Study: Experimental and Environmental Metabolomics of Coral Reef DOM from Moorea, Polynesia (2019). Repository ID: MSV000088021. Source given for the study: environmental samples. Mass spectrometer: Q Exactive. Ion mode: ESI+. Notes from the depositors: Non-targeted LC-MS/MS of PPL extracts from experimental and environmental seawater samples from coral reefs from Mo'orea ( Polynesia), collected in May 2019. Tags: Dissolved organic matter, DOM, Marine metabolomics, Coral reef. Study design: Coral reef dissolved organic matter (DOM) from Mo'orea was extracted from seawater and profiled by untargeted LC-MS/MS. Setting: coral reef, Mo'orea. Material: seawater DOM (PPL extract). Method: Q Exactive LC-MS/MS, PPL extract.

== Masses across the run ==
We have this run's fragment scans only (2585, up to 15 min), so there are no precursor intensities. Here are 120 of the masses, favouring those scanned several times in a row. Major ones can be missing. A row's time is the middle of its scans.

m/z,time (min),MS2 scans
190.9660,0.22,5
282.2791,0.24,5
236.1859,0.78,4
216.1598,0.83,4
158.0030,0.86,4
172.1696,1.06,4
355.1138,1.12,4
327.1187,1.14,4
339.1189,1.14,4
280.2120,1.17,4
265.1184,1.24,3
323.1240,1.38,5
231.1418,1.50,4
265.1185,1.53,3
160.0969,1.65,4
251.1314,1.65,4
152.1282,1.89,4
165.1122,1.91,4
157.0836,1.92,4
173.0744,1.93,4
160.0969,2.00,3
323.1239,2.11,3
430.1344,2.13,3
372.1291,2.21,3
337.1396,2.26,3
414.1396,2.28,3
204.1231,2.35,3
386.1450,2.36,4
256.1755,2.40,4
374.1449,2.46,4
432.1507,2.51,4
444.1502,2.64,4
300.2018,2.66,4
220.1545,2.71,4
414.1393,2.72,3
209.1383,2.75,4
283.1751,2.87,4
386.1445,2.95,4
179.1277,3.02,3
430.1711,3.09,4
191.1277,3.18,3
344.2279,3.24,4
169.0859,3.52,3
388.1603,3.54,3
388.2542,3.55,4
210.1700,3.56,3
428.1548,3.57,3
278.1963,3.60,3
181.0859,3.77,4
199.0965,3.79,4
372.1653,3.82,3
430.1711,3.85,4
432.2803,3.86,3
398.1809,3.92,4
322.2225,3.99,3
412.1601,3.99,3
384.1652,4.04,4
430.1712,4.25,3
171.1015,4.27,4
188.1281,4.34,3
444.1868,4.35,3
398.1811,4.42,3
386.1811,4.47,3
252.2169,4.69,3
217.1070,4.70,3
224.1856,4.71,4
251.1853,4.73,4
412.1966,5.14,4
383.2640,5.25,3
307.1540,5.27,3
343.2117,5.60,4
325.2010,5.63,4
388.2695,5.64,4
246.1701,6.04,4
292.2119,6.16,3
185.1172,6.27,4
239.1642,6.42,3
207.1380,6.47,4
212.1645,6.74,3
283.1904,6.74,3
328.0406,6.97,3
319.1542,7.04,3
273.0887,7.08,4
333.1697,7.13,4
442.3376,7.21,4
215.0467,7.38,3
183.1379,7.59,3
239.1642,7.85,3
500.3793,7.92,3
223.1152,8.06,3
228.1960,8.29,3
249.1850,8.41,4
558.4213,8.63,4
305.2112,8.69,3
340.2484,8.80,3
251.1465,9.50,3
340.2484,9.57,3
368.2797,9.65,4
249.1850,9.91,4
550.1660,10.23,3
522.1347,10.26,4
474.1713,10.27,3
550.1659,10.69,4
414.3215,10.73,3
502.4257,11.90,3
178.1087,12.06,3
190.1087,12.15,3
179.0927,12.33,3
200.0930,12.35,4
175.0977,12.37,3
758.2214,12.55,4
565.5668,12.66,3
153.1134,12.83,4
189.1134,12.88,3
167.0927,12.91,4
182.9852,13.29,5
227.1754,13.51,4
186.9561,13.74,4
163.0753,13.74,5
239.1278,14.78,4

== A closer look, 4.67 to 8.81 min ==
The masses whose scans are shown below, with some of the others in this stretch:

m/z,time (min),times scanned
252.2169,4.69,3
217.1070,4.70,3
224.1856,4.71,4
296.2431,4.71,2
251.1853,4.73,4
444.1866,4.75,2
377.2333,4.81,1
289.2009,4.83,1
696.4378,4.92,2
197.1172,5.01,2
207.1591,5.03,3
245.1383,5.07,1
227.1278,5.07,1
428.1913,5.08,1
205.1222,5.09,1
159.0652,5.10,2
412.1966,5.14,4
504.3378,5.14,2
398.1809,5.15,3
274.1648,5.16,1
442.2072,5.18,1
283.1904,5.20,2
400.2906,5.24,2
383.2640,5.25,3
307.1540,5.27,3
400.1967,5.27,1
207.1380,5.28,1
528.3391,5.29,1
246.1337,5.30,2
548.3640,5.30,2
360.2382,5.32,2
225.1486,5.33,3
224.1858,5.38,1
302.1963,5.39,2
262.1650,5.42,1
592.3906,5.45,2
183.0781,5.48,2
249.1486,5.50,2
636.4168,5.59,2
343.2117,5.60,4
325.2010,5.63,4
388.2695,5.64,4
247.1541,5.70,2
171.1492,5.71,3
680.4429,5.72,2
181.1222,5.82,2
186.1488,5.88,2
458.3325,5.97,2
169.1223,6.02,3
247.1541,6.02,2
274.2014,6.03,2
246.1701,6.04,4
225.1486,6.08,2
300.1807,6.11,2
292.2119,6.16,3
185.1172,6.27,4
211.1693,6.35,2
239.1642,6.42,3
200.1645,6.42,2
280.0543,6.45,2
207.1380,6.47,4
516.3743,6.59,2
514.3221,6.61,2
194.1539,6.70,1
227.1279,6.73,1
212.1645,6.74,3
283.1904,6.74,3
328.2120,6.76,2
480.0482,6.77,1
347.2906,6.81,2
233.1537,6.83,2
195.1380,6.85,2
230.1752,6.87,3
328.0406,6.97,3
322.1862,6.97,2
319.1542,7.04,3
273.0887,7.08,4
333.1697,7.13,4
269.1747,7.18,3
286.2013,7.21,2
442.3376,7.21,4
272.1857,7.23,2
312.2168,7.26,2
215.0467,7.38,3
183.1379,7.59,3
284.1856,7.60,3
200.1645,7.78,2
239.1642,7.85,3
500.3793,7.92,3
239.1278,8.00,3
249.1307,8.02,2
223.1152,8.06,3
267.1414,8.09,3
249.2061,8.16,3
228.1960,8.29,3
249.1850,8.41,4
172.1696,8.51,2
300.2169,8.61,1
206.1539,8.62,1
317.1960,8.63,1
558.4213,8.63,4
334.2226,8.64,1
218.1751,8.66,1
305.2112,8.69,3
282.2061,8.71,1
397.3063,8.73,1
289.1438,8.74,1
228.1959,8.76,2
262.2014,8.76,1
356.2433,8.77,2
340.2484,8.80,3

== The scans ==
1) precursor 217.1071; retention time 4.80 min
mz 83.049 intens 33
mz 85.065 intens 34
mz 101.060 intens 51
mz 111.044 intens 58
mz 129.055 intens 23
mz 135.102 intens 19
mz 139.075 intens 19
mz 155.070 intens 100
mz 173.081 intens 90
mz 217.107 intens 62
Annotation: Ion formula C10H17O5+; adduct and structure open. (p = 0.99).
Assigned peaks:
  83.049 C5H7O+
  85.065 C5H9O+
  101.060 C5H9O2+
  111.044 C6H7O2+
  129.055 C6H9O3+
  135.102 C6H15O3+
  139.075 C8H11O2+
  155.070 C8H11O3+
  173.081 C8H13O4+
  217.107 precursor

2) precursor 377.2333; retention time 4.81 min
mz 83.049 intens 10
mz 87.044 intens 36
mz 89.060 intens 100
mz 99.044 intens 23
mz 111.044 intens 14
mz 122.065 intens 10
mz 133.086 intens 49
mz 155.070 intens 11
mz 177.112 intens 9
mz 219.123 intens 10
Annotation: Ion formula probably C22H33O5+. (p = 0.74).
Assigned peaks:
  83.049 C5H7O+
  87.044 C4H7O2+
  99.044 C5H7O2+
  111.044 C6H7O2+
  155.070 C8H11O3+
  219.123 C10H19O5+

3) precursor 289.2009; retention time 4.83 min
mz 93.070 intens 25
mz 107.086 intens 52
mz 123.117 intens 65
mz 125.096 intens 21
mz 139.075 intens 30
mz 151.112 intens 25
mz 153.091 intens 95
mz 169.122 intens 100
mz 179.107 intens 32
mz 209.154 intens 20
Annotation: C15H29O5+; most likely C15H28O5 as [M+H]+. No structure assigned. (p = 0.91).
Assigned peaks:
  93.070 C7H9+
  107.086 C8H11+
  123.117 C9H15+
  125.096 C8H13O+
  139.075 C8H11O2+
  151.112 C10H15O+
  153.091 C9H13O2+
  169.122 C10H17O2+
  209.154 C13H21O2+

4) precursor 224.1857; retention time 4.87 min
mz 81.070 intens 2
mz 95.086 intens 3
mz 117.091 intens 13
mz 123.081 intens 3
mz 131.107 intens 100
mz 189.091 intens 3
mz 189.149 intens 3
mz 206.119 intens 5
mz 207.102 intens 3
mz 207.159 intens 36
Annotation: C10H26NO4+; most likely C10H22O4 as [M+NH4]+. No structure assigned. (p = 0.97). Likely class: Organooxygen compounds.
Assigned peaks:
  117.091 C6H13O2+
  131.107 C7H15O2+
  207.159 C10H23O4+
Ranked candidates for C10H22O4 [M+NH4]+:
  COCC(C)OCC(C)OCC(C)O, p=0.08
  3-[3-(3-methoxypropoxy)propoxy]propan-1-ol, COCCCOCCCOCCCO, p=0.07
  1-[1-(2-methoxypropoxy)propan-2-yloxy]propan-2-ol, COC(C)COCC(C)OCC(C)O, p=0.07
  1-[2-(2-methoxypropoxy)propoxy]propan-2-ol, COC(C)COC(C)COCC(C)O, p=0.03
  none of these, p=0.75

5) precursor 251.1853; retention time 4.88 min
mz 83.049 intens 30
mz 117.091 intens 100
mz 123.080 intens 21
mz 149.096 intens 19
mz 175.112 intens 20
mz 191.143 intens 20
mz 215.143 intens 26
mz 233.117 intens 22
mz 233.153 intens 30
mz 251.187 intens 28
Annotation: C12H27O5+; most likely C12H26O5 as [M+H]+. No structure assigned. (p = 0.98).
Assigned peaks:
  83.049 C5H7O+
  117.091 C6H13O2+
  123.080 C8H11O+
  149.096 C10H13O+
  251.187 precursor

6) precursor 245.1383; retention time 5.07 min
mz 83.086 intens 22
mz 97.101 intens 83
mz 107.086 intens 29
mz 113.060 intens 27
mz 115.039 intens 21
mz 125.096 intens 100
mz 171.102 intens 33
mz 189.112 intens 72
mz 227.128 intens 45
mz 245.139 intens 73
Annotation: Ion formula C12H21O5+; adduct and structure open. (p = 0.99).
Assigned peaks:
  83.086 C6H11+
  97.101 C7H13+
  107.086 C8H11+
  113.060 C6H9O2+
  115.039 C5H7O3+
  125.096 C8H13O+
  171.102 C9H15O3+
  189.112 C9H17O4+
  227.128 C12H19O4+
  245.139 precursor

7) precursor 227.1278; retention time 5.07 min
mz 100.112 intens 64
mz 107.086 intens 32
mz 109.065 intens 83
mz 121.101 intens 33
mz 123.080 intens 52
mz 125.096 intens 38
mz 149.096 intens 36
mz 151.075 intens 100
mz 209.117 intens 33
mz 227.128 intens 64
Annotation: Ion formula C12H19O4+; adduct and structure open. (p = 1.00).
Assigned peaks:
  107.086 C8H11+
  109.065 C7H9O+
  123.080 C8H11O+
  125.096 C8H13O+
  149.096 C10H13O+
  151.075 C9H11O2+
  209.117 C12H17O3+
  227.128 precursor

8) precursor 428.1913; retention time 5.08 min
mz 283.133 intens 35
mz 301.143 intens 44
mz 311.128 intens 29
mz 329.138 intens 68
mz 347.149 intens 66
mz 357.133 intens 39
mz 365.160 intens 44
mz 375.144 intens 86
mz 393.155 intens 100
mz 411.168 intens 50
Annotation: C20H30NO9+; most likely C20H26O9 as [M+NH4]+. No structure assigned. (p = 0.98).
Assigned peaks:
  283.133 C18H19O3+
  301.143 C18H21O4+
  311.128 C19H19O4+
  329.138 C19H21O5+
  347.149 C19H23O6+
  357.133 C20H21O6+
  365.160 C19H25O7+
  375.144 C20H23O7+
  393.155 C20H25O8+

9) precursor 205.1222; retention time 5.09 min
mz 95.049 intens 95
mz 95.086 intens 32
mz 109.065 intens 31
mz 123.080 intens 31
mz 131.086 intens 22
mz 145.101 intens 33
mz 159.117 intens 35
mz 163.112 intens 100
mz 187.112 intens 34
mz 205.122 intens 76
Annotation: Ion formula C13H17O2+; adduct and structure open. (p = 1.00).
Assigned peaks:
  95.049 C6H7O+
  95.086 C7H11+
  109.065 C7H9O+
  123.080 C8H11O+
  131.086 C10H11+
  145.101 C11H13+
  159.117 C12H15+
  163.112 C11H15O+
  187.112 C13H15O+
  205.122 precursor

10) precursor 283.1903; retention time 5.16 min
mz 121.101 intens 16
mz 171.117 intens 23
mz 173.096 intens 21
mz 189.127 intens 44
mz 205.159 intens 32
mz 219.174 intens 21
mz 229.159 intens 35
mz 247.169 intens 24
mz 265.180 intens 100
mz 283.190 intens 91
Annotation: C16H27O4+; most likely C16H26O4 as [M+H]+. No structure assigned. (p = 0.98).
Assigned peaks:
  171.117 C13H15+
  189.127 C13H17O+
  205.159 C14H21O+
  219.174 C15H23O+
  229.159 C16H21O+
  247.169 C16H23O2+
  265.180 C16H25O3+
  283.190 precursor

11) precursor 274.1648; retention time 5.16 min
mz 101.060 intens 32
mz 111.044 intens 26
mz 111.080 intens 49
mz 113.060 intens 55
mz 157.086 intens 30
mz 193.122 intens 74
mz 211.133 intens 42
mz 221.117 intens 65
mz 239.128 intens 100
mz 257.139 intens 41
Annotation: C13H24NO5+; most likely C13H20O5 as [M+NH4]+. No structure assigned. (p = 0.97).
Assigned peaks:
  101.060 C5H9O2+
  111.044 C6H7O2+
  111.080 C7H11O+
  113.060 C6H9O2+
  157.086 C8H13O3+
  193.122 C12H17O2+
  211.133 C12H19O3+
  221.117 C13H17O3+
  239.128 C13H19O4+
  257.139 C13H21O5+
Ranked candidates for C13H20O5 [M+NH4]+:
  CC1CC(C)(C2OC(=O)C(C)C(O)C2C)OC1=O, p=0.37
  CC(=O)C1(C)CC2(O)CC(C)(C(C)=O)OC2(C)O1, p=0.08
  none of these, p=0.55

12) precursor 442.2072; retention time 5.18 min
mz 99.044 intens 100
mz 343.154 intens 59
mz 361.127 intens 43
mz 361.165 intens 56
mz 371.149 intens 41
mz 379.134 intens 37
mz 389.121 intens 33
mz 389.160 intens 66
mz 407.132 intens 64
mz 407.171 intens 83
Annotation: C21H32NO9+; most likely C21H28O9 as [M+NH4]+. No structure assigned. (p = 0.97).
Assigned peaks:
  99.044 C5H7O2+
  343.154 C20H23O5+
  361.165 C20H25O6+
  371.149 C21H23O6+
  389.160 C21H25O7+
  407.171 C21H27O8+

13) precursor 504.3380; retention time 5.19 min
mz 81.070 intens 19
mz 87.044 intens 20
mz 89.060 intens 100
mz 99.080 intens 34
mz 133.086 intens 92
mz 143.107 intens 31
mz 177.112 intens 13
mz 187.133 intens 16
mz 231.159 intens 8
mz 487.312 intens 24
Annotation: C22H50NO11+; most likely C22H46O11 as [M+NH4]+. No structure assigned. (p = 1.00).
Assigned peaks:
  81.070 C6H9+
  87.044 C4H7O2+
  89.060 C4H9O2+
  99.080 C6H11O+
  133.086 C6H13O3+
  143.107 C8H15O2+
  177.112 C8H17O4+
  187.133 C10H19O3+
  231.159 C12H23O4+
  487.312 C22H47O11+

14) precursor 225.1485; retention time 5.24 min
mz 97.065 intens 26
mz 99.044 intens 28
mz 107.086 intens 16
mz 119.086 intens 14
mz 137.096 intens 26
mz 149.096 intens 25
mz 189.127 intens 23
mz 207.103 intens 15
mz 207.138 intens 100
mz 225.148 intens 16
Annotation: C13H21O3+; most likely C13H20O3 as [M+H]+. No structure assigned. (p = 0.91).
Assigned peaks:
  97.065 C6H9O+
  99.044 C5H7O2+
  107.086 C8H11+
  119.086 C9H11+
  137.096 C9H13O+
  149.096 C10H13O+
  189.127 C13H17O+
  207.138 C13H19O2+
  225.148 precursor

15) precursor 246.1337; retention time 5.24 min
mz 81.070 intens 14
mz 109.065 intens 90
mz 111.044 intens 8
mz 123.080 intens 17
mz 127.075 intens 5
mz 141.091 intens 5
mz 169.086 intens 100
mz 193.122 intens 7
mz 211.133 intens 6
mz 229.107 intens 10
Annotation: C11H20NO5+; most likely C11H16O5 as [M+NH4]+. No structure assigned. (p = 0.99).
Assigned peaks:
  81.070 C6H9+
  109.065 C7H9O+
  111.044 C6H7O2+
  123.080 C8H11O+
  127.075 C7H11O2+
  141.091 C8H13O2+
  169.086 C9H13O3+
  229.107 C11H17O5+

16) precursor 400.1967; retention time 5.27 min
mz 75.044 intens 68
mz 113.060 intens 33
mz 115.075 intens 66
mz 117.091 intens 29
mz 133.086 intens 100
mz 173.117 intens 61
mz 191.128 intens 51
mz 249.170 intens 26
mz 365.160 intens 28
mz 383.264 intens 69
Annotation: C19H30NO8+; most likely C19H26O8 as [M+NH4]+. No structure assigned. (p = 0.98).
Assigned peaks:
  75.044 C3H7O2+
  113.060 C6H9O2+
  115.075 C6H11O2+
  117.091 C6H13O2+
  133.086 C6H13O3+
  173.117 C9H17O3+
  191.128 C9H19O4+
  249.170 C12H25O5+
  365.160 C19H25O7+

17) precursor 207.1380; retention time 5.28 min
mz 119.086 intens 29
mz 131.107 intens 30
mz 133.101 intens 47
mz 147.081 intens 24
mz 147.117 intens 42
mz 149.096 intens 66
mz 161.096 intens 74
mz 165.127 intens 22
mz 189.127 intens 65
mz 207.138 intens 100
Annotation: Elutes with scan 14, and the two masses fit one molecule, C13H20O3, as [M+H]+ there and [M+H-H2O]+ here. The ion is then C13H19O2+.
Assigned peaks:
  119.086 C9H11+
  131.107 C7H15O2+
  133.101 C10H13+
  147.081 C10H11O+
  147.117 C11H15+
  149.096 C10H13O+
  161.096 C11H13O+
  165.127 C11H17O+
  189.127 C13H17O+
  207.138 precursor

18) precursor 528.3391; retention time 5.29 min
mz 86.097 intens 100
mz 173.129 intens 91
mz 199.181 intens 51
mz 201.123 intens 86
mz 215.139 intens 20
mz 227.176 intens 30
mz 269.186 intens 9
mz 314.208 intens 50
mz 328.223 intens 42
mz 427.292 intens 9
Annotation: C25H46N5O7+; most likely C25H45N5O7 as [M+H]+. No structure assigned. (p = 0.97). Likely class: Carboxylic acids and derivatives.
Assigned peaks:
  86.097 C5H12N+
  173.129 C8H17N2O2+
  199.181 C11H23N2O+
  201.123 C9H17N2O3+
  215.139 C10H19N2O3+
  227.176 C12H23N2O2+
  269.186 C14H25N2O3+
  314.208 C15H28N3O4+
  328.223 C16H30N3O4+
  427.292 C21H39N4O5+

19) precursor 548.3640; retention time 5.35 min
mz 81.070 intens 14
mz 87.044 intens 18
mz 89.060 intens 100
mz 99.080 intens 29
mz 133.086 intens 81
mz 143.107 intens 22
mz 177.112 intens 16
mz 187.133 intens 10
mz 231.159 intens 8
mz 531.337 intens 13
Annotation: C24H54NO12+; most likely C24H50O12 as [M+NH4]+. No structure assigned. (p = 0.99). Likely class: Organooxygen compounds.
Assigned peaks:
  81.070 C6H9+
  87.044 C4H7O2+
  89.060 C4H9O2+
  99.080 C6H11O+
  133.086 C6H13O3+
  143.107 C8H15O2+
  177.112 C8H17O4+
  187.133 C10H19O3+
  231.159 C12H23O4+
  531.337 C24H51O12+

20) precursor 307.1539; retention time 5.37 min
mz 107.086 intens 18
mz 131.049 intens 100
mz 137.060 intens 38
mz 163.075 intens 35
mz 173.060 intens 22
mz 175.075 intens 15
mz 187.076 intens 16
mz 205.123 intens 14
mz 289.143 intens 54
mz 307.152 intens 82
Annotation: Ion formula C17H23O5+; adduct and structure open. (p = 1.00).
Assigned peaks:
  107.086 C8H11+
  131.049 C9H7O+
  137.060 C8H9O2+
  163.075 C10H11O2+
  173.060 C11H9O2+
  175.075 C11H11O2+
  187.076 C12H11O2+
  205.123 C13H17O2+
  289.143 C17H21O4+
  307.152 precursor

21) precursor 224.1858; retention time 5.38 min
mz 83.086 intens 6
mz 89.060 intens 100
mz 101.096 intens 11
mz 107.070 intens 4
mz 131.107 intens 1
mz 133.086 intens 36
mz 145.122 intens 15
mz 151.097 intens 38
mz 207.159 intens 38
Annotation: Triethylene glycol monobutyl ether, CCCCOCCOCCOCCO; C10H22O4, [M+NH4]+. No standard was run. (p = 0.96). Likely class: Organooxygen compounds.
Assigned peaks:
  83.086 C6H11+
  89.060 C4H9O2+
  101.096 C6H13O+
  145.122 C8H17O2+
  151.097 C6H15O4+
  207.159 C10H23O4+
Ranked candidates for C10H22O4 [M+NH4]+:
  Triethylene glycol monobutyl ether, CCCCOCCOCCOCCO, p=0.96
  none of these, p=0.04

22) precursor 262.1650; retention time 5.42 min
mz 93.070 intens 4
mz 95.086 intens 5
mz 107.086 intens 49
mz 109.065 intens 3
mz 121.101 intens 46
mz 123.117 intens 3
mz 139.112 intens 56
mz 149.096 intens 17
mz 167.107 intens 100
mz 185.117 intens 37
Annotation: Ion formula C12H24NO5+; adduct and structure open. (p = 1.00).
Assigned peaks:
  93.070 C7H9+
  95.086 C7H11+
  107.086 C8H11+
  139.112 C9H15O+
  149.096 C10H13O+
  167.107 C10H15O2+
  185.117 C10H17O3+

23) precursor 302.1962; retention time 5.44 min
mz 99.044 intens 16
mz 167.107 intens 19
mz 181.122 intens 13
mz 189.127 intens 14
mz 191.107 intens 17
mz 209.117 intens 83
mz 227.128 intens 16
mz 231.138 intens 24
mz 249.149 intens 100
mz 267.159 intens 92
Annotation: Ion formula C15H28NO5+; adduct and structure open. (p = 1.00).
Assigned peaks:
  99.044 C5H7O2+
  167.107 C10H15O2+
  181.122 C11H17O2+
  189.127 C13H17O+
  191.107 C12H15O2+
  209.117 C12H17O3+
  227.128 C12H19O4+
  231.138 C15H19O2+
  249.149 C15H21O3+
  267.159 C15H23O4+

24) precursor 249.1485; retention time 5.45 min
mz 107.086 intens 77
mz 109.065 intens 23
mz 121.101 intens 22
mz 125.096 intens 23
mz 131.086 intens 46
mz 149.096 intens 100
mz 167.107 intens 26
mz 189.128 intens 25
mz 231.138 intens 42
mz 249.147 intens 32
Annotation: Ion formula C15H21O3+; adduct and structure open. (p = 1.00).
Assigned peaks:
  107.086 C8H11+
  109.065 C7H9O+
  125.096 C8H13O+
  131.086 C10H11+
  149.096 C10H13O+
  167.107 C10H15O2+
  189.128 C13H17O+
  231.138 C15H19O2+
  249.147 precursor

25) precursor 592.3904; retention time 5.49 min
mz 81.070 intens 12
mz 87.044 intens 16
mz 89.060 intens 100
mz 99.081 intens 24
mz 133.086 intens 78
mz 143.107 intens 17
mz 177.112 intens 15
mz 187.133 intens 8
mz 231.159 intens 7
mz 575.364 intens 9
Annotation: C26H58NO13+; most likely C26H54O13 as [M+NH4]+. No structure assigned. (p = 0.99). Likely class: Organooxygen compounds.
Assigned peaks:
  81.070 C6H9+
  87.044 C4H7O2+
  89.060 C4H9O2+
  99.081 C6H11O+
  133.086 C6H13O3+
  143.107 C8H15O2+
  177.112 C8H17O4+
  187.133 C10H19O3+
  231.159 C12H23O4+
  575.364 C26H55O13+

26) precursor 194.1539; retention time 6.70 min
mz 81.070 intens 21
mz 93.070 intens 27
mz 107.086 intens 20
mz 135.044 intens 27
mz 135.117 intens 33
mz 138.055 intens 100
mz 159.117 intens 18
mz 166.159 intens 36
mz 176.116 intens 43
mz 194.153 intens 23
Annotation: Ion formula probably C12H20NO+.

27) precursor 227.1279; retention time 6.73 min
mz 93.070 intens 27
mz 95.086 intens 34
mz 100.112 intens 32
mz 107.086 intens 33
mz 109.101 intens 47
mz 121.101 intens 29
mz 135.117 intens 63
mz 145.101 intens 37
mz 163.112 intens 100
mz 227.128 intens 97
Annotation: C12H19O4+; most likely C12H18O4 as [M+H]+. No structure assigned. (p = 0.87).
Assigned peaks:
  93.070 C7H9+
  95.086 C7H11+
  107.086 C8H11+
  109.101 C8H13+
  135.117 C10H15+
  145.101 C11H13+
  163.112 C11H15O+
  227.128 precursor

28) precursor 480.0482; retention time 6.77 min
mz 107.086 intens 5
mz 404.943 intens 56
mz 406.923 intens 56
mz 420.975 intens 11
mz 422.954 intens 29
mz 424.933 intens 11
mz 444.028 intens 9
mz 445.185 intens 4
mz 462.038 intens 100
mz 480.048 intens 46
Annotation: Precursor loses H2O to 462.038, C3H9N to 420.975. No confident formula. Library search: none.

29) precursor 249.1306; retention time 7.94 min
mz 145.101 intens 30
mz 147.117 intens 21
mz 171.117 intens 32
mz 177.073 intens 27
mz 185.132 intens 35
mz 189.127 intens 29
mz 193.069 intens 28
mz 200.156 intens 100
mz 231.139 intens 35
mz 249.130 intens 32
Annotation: Ion formula probably C15H21OS+. A better scan would help confirm this. (p = 0.87).
Assigned peaks:
  145.101 C11H13+
  147.117 C11H15+
  171.117 C13H15+
  177.073 C11H13S+
  185.132 C14H17+
  189.127 C13H17O+
  193.069 C11H13OS+
  200.156 C15H20+•
  249.130 precursor

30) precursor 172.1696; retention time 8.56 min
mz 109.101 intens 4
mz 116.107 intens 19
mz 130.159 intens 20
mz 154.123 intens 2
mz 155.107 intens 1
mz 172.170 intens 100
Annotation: C10H22NO+; most likely C10H21NO as [M+H]+. No structure assigned. (p = 0.98). Likely class: Carboxylic acids and derivatives.
Assigned peaks:
  109.101 C8H13+
  116.107 C6H14NO+
  130.159 C8H20N+
  172.170 precursor
Ranked candidates for C10H21NO [M+H]+:
  N,N-Dibutylacetamide, CCCCN(CCCC)C(C)=O, p=0.17
  none of these, p=0.83

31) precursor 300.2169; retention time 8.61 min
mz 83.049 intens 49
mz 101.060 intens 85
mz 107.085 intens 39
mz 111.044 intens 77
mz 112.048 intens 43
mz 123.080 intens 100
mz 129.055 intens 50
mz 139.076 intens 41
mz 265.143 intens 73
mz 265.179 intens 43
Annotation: Ion formula C16H30NO4+; adduct and structure open. (p = 0.97).
Assigned peaks:
  83.049 C5H7O+
  101.060 C5H9O2+
  107.085 C8H11+
  111.044 C6H7O2+
  123.080 C8H11O+
  129.055 C6H9O3+
  139.076 C8H11O2+
  265.179 C16H25O3+

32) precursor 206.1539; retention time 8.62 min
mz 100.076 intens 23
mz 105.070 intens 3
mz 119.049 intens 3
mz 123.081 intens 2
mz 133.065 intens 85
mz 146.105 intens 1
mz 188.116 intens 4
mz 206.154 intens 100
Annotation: C13H20NO+; most likely C13H19NO as [M+H]+. No structure assigned. (p = 0.99). Likely class: Benzene and substituted derivatives.
Assigned peaks:
  100.076 C5H10NO+
  105.070 C8H9+
  119.049 C8H7O+
  133.065 C9H9O+
  206.154 precursor

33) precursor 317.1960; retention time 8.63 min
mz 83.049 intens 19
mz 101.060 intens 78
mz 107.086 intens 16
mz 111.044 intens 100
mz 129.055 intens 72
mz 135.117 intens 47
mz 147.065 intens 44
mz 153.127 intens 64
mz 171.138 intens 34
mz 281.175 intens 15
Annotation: C16H29O6+; most likely C16H28O6 as [M+H]+. No structure assigned. (p = 0.96).
Assigned peaks:
  83.049 C5H7O+
  101.060 C5H9O2+
  107.086 C8H11+
  111.044 C6H7O2+
  129.055 C6H9O3+
  135.117 C10H15+
  147.065 C6H11O4+
  153.127 C10H17O+
  171.138 C10H19O2+
  281.175 C16H25O4+

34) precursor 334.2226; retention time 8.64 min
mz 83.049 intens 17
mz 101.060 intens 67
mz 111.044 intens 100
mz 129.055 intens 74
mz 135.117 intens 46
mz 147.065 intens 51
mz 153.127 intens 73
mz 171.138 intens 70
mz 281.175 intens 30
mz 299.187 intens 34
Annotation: Elutes with scan 33, and the two masses fit one molecule, C16H28O6, as [M+H]+ there and [M+NH4]+ here. The ion is then C16H32NO6+.
Assigned peaks:
  83.049 C5H7O+
  101.060 C5H9O2+
  111.044 C6H7O2+
  129.055 C6H9O3+
  135.117 C10H15+
  147.065 C6H11O4+
  153.127 C10H17O+
  171.138 C10H19O2+
  281.175 C16H25O4+
Ranked candidates for C16H28O6 [M+NH4]+:
  O=C(O)CCCCCCCCCOC(=O)CCCCC(=O)O (in silico), p=0.17
  none of these, p=0.83

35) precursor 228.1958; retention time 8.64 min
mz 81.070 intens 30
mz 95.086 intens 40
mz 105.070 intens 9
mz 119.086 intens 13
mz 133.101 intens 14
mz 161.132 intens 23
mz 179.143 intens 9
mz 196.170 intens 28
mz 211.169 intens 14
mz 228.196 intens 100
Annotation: Ion formula C13H26NO2+; adduct and structure open. (p = 1.00).
Assigned peaks:
  81.070 C6H9+
  95.086 C7H11+
  105.070 C8H9+
  119.086 C9H11+
  133.101 C10H13+
  161.132 C12H17+
  179.143 C12H19O+
  196.170 C12H22NO+
  211.169 C13H23O2+
  228.196 precursor

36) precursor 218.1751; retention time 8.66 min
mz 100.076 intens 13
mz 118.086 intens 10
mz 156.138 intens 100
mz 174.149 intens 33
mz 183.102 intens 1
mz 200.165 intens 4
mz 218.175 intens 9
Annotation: Ion formula C11H24NO3+; adduct and structure open. (p = 1.00).
Assigned peaks:
  100.076 C5H10NO+
  118.086 C5H12NO2+
  156.138 C9H18NO+
  174.149 C9H20NO2+
  200.165 C11H22NO2+
  218.175 precursor

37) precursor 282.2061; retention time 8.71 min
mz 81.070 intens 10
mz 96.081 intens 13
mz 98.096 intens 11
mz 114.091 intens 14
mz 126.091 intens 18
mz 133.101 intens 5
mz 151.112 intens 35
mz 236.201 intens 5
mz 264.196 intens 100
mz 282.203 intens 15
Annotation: Ion formula C16H28NO3+; adduct and structure open. (p = 1.00).
Assigned peaks:
  81.070 C6H9+
  96.081 C6H10N+
  98.096 C6H12N+
  114.091 C6H12NO+
  126.091 C7H12NO+
  133.101 C10H13+
  151.112 C10H15O+
  236.201 C15H26NO+
  264.196 C16H26NO2+
  282.203 precursor

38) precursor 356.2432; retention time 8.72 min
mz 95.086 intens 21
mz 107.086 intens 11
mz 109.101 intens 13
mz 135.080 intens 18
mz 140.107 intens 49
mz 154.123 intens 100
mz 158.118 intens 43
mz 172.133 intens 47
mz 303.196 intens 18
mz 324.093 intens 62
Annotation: C19H34NO5+; most likely C19H33NO5 as [M+H]+. No structure assigned. (p = 0.96).
Assigned peaks:
  95.086 C7H11+
  107.086 C8H11+
  109.101 C8H13+
  135.080 C9H11O+
  140.107 C8H14NO+
  154.123 C9H16NO+
  158.118 C8H16NO2+
  172.133 C9H18NO2+
  303.196 C19H27O3+

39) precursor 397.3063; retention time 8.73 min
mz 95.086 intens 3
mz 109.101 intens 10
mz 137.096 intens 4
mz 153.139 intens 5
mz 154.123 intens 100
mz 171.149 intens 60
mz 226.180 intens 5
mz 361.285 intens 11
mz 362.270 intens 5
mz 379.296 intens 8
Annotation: C22H41N2O4+; most likely C22H40N2O4 as [M+H]+. No structure assigned. (p = 0.85).
Assigned peaks:
  109.101 C8H13+
  153.139 C9H17N2+
  154.123 C9H16NO+
  171.149 C9H19N2O+
  226.180 C13H24NO2+
  361.285 C22H37N2O2+
  379.296 C22H39N2O3+
Ranked candidates for C22H40N2O4 [M+H]+:
  NC(=O)CC1(CNC(=O)CCCCCCCCCCCC(=O)O)CCCCC1 (in silico), p=0.11
  none of these, p=0.89

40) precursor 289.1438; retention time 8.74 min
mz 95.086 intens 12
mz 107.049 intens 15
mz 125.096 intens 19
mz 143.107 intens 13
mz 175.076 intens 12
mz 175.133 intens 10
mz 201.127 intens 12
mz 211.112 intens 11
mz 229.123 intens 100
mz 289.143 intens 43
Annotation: Ion formula C17H21O4+; adduct and structure open. (p = 1.00).
Assigned peaks:
  95.086 C7H11+
  107.049 C7H7O+
  125.096 C8H13O+
  143.107 C8H15O2+
  175.076 C11H11O2+
  201.127 C14H17O+
  211.112 C15H15O+
  229.123 C15H17O2+
  289.143 precursor

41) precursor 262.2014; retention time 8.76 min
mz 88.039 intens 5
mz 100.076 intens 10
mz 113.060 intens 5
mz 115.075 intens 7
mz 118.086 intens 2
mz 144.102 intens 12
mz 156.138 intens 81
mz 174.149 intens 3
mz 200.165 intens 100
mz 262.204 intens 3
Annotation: Ion formula C13H28NO4+; adduct and structure open. (p = 0.99). Likely class: Carboxylic acids and derivatives.
Assigned peaks:
  88.039 C3H6NO2+
  100.076 C5H10NO+
  113.060 C6H9O2+
  115.075 C6H11O2+
  144.102 C7H14NO2+
  156.138 C9H18NO+
  200.165 C11H22NO2+
  262.204 precursor

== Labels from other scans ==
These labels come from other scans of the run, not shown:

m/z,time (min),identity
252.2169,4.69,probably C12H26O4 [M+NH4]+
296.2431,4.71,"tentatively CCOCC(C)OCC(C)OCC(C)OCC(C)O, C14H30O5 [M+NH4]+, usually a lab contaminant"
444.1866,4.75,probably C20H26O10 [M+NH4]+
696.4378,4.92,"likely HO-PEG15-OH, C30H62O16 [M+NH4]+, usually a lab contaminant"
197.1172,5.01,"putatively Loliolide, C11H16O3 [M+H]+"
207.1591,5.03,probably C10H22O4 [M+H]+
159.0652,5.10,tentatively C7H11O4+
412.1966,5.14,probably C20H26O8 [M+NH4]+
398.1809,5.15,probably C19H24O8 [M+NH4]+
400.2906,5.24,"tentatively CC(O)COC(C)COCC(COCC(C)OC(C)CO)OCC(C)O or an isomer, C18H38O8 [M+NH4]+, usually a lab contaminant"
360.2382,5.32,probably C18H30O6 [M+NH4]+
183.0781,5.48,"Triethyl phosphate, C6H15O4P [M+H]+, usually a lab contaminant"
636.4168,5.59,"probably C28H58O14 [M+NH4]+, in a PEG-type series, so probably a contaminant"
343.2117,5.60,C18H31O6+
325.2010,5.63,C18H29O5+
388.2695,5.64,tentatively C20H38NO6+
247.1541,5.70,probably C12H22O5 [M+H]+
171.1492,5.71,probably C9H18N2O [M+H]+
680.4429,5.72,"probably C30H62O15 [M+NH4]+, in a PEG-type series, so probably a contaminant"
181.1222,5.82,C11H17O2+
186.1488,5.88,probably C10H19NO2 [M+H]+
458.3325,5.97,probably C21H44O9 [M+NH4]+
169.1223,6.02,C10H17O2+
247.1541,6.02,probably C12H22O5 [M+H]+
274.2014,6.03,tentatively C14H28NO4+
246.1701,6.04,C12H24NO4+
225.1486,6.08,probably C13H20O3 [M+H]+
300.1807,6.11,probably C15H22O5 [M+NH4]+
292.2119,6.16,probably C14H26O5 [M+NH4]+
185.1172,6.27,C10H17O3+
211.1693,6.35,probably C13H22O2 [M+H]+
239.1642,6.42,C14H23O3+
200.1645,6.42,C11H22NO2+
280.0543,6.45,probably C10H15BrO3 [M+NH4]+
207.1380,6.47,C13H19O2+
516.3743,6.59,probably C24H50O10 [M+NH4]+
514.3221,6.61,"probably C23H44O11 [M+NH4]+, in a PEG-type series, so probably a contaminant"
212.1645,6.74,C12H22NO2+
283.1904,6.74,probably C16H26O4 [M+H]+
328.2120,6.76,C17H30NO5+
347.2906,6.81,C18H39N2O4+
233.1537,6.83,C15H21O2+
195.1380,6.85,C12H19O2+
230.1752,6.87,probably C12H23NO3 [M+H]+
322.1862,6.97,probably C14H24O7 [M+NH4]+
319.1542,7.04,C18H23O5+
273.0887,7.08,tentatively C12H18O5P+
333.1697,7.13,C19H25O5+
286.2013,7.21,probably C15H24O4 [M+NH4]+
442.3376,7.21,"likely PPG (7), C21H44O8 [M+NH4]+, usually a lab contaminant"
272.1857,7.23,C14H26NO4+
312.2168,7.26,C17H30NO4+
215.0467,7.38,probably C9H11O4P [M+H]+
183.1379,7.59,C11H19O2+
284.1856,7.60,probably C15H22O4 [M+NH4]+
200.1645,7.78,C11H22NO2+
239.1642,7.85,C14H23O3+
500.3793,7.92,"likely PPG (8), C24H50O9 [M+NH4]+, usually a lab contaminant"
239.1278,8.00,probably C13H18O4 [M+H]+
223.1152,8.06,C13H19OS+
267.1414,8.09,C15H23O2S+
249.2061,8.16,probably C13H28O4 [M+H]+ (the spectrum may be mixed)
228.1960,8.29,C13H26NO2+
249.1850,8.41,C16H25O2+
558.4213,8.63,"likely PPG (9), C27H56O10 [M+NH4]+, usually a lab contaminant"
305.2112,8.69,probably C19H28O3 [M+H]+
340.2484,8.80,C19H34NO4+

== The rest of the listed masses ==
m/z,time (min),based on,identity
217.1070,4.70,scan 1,C10H17O5+
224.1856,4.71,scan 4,probably C10H22O4 [M+NH4]+
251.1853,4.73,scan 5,probably C12H26O5 [M+H]+
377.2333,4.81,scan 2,tentatively C22H33O5+
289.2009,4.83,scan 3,probably C15H28O5 [M+H]+
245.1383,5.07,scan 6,C12H21O5+
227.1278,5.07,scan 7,C12H19O4+
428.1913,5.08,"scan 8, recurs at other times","probably C20H26O9 [M+NH4]+ (perhaps background, or a peak's tail)"
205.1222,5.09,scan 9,C13H17O2+
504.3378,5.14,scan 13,"probably C22H46O11 [M+NH4]+, in a PEG-type series, so probably a contaminant"
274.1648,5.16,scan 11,probably C13H20O5 [M+NH4]+
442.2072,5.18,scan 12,probably C21H28O9 [M+NH4]+
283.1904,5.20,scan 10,probably C16H26O4 [M+H]+
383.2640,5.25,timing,"probably [M+H]+ of the molecule that gives 400.2906 (tentatively CC(O)COC(C)COCC(COCC(C)OC(C)CO)OCC(C)O or an isomer), usually a lab contaminant"
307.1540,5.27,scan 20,C17H23O5+
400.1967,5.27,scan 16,probably C19H26O8 [M+NH4]+
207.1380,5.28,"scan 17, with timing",probably [M+H-H2O]+ of the molecule that gives 225.1486 (C13H20O3)
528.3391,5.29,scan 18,probably C25H45N5O7 [M+H]+
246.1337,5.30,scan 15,probably C11H16O5 [M+NH4]+
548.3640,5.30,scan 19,"probably C24H50O12 [M+NH4]+, in a PEG-type series, so probably a contaminant"
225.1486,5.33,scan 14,probably C13H20O3 [M+H]+
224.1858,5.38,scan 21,"Triethylene glycol monobutyl ether, C10H22O4 [M+NH4]+, usually a lab contaminant"
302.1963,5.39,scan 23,C15H28NO5+
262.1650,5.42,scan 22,C12H24NO5+
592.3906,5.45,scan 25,"probably C26H54O13 [M+NH4]+, in a PEG-type series, so probably a contaminant"
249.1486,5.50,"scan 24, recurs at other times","C15H21O3+ (perhaps background, or a peak's tail)"
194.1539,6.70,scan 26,tentatively C12H20NO+
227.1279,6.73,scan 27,probably C12H18O4 [M+H]+
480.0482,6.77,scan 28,unknown
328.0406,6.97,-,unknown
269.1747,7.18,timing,probably [M+H]+ of the molecule that gives 286.2013 (C15H24O4)
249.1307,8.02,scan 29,tentatively C15H21OS+
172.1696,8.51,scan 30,probably C10H21NO [M+H]+
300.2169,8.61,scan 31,C16H30NO4+
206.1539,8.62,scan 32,probably C13H19NO [M+H]+
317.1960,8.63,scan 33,probably C16H28O6 [M+H]+
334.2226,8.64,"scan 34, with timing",probably [M+NH4]+ of the molecule that gives 317.1960 (C16H28O6)
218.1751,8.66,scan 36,C11H24NO3+
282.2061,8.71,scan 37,C16H28NO3+
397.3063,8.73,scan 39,probably C22H40N2O4 [M+H]+
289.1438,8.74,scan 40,C17H21O4+
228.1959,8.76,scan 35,C13H26NO2+
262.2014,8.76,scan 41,C13H28NO4+
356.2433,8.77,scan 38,probably C19H33NO5 [M+H]+

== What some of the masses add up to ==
- At 5.24 min, 2 masses probably come from one molecule, tentatively CC(O)COC(C)COCC(COCC(C)OC(C)CO)OCC(C)O or an isomer (C18H38O8), usually a lab contaminant: 400.2906 [M+NH4]+ and 383.2640 [M+H]+.
- At 5.33 min, 2 masses probably come from one molecule, C13H20O3: 225.1486 [M+H]+ and 207.1380 [M+H-H2O]+.
- At 7.21 min, 2 masses probably come from one molecule, C15H24O4: 286.2013 [M+NH4]+ and 269.1747 [M+H]+.
- At 8.63 min, 2 masses probably come from one molecule, C16H28O6: 317.1960 [M+H]+ and 334.2226 [M+NH4]+.